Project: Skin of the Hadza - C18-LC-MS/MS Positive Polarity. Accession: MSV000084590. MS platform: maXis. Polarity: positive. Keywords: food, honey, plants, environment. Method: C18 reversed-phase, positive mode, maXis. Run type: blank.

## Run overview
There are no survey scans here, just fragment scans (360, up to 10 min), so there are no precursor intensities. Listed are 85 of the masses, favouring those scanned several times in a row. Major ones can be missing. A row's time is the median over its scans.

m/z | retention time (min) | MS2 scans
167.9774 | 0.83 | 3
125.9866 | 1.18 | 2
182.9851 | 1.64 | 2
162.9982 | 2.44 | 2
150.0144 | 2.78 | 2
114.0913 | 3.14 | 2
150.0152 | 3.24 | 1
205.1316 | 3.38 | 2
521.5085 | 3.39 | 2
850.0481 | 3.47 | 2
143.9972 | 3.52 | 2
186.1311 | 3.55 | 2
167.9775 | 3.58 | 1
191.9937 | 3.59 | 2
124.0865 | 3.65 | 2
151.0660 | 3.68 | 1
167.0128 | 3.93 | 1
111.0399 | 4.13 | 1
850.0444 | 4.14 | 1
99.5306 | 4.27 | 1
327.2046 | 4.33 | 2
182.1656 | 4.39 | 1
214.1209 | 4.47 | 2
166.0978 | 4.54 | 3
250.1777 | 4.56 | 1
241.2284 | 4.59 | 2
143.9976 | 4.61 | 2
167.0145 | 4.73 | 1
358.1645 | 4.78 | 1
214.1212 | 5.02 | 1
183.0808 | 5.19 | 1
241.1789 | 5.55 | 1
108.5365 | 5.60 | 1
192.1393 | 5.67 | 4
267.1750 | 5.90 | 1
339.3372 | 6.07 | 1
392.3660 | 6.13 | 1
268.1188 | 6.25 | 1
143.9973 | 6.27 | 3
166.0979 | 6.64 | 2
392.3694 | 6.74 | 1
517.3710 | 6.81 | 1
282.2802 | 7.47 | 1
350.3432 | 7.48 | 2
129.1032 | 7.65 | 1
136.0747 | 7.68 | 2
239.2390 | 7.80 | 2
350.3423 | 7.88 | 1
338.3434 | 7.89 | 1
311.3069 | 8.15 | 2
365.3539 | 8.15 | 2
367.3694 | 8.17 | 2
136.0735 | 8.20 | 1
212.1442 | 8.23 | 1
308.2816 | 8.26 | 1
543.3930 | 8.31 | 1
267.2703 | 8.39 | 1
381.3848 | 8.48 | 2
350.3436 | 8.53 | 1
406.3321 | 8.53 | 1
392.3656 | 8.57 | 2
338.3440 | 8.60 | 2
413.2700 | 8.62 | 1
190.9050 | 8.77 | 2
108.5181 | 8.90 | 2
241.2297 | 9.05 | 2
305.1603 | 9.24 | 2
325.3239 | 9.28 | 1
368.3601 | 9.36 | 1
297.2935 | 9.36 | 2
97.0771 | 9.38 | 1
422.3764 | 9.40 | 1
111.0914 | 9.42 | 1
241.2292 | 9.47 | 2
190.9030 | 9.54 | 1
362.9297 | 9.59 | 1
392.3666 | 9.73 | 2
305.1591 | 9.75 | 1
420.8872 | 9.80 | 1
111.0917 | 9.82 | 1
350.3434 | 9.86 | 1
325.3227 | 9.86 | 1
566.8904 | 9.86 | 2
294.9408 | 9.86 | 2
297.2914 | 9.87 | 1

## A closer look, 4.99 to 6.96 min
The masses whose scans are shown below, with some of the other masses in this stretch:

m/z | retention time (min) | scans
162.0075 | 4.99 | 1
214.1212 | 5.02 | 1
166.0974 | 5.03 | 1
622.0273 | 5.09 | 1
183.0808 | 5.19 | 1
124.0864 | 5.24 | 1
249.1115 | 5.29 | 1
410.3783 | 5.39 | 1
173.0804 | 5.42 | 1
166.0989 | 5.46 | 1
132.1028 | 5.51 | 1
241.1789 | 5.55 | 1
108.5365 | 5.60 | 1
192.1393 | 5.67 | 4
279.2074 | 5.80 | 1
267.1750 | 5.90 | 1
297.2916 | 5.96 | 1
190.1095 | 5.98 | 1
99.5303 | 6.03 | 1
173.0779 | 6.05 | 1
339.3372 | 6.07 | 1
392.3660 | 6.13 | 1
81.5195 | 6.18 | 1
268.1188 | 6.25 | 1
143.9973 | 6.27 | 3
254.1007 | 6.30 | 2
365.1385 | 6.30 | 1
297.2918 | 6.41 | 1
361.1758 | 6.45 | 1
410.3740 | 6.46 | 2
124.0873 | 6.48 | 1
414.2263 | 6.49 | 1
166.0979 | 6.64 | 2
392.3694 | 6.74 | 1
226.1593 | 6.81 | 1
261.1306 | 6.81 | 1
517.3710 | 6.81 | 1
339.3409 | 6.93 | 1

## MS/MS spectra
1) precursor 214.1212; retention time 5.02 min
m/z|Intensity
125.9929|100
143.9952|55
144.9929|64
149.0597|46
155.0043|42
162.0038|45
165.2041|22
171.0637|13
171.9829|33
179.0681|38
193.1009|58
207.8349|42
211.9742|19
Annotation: Best ion formula, uncertain: C12H17NNaO+. Another ion of the same compound would help confirm this. Much of the strong signal is not assigned to this ion.

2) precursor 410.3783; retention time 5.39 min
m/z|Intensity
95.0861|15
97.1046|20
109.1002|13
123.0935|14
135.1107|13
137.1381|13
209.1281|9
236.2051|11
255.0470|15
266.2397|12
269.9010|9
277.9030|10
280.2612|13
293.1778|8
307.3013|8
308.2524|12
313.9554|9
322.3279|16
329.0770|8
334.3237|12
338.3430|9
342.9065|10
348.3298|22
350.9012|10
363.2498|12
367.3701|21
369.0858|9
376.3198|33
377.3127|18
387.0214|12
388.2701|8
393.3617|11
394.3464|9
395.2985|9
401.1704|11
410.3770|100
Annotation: Precursor loses HNCO to 367.3701. By mass alone: 95.0861 C7H11+.

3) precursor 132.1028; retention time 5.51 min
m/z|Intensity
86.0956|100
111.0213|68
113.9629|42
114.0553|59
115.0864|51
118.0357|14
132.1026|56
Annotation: By mass alone: 86.0956 C5H12N+. Often a marker: 86.0956 (leucine or isoleucine immonium); isomers are possible.

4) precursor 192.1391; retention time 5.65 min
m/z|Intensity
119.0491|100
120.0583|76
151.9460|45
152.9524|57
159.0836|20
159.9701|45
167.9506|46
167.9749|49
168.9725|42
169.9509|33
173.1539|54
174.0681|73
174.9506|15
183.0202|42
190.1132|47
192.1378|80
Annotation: Best ion formula, uncertain: C12H18NO+. Much of the strong signal is not assigned to this ion.

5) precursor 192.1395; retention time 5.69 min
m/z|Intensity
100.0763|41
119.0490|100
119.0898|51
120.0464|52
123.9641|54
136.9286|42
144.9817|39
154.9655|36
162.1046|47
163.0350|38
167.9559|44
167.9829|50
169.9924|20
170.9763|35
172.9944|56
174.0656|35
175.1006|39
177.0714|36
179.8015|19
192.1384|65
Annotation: [M+H]+ of C12H17NO; a weak lead is DEET, CCN(CC)C(=O)c1cccc(C)c1 or something close to it. Much of the strong signal is not assigned to this ion.

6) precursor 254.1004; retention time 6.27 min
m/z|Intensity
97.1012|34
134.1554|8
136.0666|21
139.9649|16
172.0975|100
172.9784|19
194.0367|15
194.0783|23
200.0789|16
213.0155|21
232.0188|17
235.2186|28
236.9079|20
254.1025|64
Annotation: Precursor loses C2H4O2 to 194.0783. By mass alone: 97.1012 C7H13+.

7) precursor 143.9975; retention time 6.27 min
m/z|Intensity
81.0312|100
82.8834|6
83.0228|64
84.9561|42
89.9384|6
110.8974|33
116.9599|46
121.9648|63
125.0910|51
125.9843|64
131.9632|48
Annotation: Likely inorganic or metal-containing ion. A better scan would help confirm this.

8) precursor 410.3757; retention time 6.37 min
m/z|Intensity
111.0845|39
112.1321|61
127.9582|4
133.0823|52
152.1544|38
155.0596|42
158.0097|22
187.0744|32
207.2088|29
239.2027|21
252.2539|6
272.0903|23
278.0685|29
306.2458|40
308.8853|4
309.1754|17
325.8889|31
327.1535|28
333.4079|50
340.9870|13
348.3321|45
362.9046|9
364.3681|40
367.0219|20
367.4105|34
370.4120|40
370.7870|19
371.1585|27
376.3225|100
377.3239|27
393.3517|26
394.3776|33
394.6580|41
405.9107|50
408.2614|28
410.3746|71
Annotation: Precursor loses NH3 to 393.3517, CH2O2 to 364.3681.

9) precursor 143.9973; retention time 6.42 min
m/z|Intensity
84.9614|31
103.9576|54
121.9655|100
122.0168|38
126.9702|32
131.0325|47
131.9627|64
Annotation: Likely inorganic or metal-containing ion.

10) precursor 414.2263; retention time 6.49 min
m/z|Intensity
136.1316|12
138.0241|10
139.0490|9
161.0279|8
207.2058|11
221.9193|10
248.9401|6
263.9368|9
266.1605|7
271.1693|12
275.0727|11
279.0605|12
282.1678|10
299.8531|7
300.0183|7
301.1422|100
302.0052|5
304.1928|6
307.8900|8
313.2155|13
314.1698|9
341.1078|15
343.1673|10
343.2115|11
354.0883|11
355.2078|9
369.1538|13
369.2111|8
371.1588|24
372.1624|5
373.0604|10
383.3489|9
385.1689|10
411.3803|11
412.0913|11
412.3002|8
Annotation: Ranked ion formulas (unconfirmed): C17H37NO8P+, score 0.16.

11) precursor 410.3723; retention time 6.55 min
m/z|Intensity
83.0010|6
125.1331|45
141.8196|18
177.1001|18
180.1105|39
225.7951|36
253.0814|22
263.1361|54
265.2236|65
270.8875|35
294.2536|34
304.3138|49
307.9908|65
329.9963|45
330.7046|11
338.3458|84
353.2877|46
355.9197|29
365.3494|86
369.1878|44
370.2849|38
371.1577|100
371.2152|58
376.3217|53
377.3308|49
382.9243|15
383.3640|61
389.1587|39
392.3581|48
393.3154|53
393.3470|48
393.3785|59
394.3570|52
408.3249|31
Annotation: Precursor loses NH3 to 393.3470, CH3NO to 365.3494. By mass alone: 125.1331 C9H17+.

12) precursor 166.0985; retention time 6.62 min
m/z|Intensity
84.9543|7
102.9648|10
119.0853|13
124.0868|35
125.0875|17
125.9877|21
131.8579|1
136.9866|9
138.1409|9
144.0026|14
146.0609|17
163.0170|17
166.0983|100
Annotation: Best ion formula, uncertain: C8H12N3O+. A better scan would help confirm this.

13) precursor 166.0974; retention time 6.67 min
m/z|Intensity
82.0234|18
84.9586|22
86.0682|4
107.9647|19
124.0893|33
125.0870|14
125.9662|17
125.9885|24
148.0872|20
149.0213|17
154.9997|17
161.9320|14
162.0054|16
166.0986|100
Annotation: Ion formula C8H12N3O+; adduct and structure open. A better scan would help confirm this.

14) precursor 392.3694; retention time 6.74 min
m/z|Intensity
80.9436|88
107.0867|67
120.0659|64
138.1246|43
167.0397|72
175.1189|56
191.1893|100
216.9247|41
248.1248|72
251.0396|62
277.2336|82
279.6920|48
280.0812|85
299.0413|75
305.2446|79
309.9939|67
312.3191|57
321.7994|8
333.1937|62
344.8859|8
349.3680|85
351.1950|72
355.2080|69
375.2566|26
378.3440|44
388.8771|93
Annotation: By mass alone: 120.0659 C4H10NO3+, 107.0867 C8H11+.

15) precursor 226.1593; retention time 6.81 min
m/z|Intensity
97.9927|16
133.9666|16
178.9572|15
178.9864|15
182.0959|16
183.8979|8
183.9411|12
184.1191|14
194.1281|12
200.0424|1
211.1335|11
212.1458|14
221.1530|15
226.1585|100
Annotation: Best ion formula, uncertain: C16H20N+. A better scan would help confirm this.

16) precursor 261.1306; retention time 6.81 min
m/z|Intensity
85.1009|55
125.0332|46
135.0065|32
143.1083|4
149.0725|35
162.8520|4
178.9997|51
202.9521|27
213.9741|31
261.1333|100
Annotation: By mass alone: 143.1083 C8H15O2+, 85.1009 C6H13+.

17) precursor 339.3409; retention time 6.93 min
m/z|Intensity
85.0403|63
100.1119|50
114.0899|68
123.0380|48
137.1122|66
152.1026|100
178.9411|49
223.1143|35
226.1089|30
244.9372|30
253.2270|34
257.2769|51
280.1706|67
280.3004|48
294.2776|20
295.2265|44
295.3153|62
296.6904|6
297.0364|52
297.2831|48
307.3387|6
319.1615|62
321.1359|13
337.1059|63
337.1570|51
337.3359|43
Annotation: By mass alone: 100.1119 C6H14N+, 85.0403 C3H5N2O+.

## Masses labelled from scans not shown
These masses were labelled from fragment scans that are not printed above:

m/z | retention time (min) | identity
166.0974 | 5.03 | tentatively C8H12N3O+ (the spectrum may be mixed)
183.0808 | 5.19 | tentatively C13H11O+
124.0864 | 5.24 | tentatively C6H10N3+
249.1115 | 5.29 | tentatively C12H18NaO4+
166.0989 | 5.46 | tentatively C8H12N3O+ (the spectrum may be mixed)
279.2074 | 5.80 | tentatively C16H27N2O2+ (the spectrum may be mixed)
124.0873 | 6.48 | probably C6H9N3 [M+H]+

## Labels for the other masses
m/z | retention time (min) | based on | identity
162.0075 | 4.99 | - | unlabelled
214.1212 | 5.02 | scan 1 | tentatively C12H17NNaO+ (the spectrum may be mixed)
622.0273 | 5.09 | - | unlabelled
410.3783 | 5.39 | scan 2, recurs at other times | unlabelled (perhaps background, or a peak's tail)
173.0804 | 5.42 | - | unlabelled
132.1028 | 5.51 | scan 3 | unlabelled
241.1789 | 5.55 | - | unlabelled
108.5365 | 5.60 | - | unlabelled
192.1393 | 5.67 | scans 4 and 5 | tentatively DEET or an isomer, C12H17NO [M+H]+ (the spectrum may be mixed)
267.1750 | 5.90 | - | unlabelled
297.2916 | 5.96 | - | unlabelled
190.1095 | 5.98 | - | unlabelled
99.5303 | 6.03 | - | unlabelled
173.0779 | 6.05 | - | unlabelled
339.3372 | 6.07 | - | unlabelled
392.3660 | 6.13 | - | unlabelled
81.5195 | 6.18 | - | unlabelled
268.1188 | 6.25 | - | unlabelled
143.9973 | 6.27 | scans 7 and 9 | probably an inorganic or metal-containing ion
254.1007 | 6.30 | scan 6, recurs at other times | unlabelled (perhaps background, or a peak's tail)
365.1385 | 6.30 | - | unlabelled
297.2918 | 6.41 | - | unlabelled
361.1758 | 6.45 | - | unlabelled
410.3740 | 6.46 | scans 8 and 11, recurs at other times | unlabelled (perhaps background, or a peak's tail)
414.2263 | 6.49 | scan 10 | unlabelled
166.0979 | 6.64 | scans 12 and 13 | tentatively C8H12N3O+
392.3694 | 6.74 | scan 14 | unlabelled
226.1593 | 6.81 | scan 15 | tentatively C16H20N+
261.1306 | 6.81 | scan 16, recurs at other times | unlabelled (perhaps background, or a peak's tail)
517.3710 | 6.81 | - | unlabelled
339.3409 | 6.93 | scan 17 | unlabelled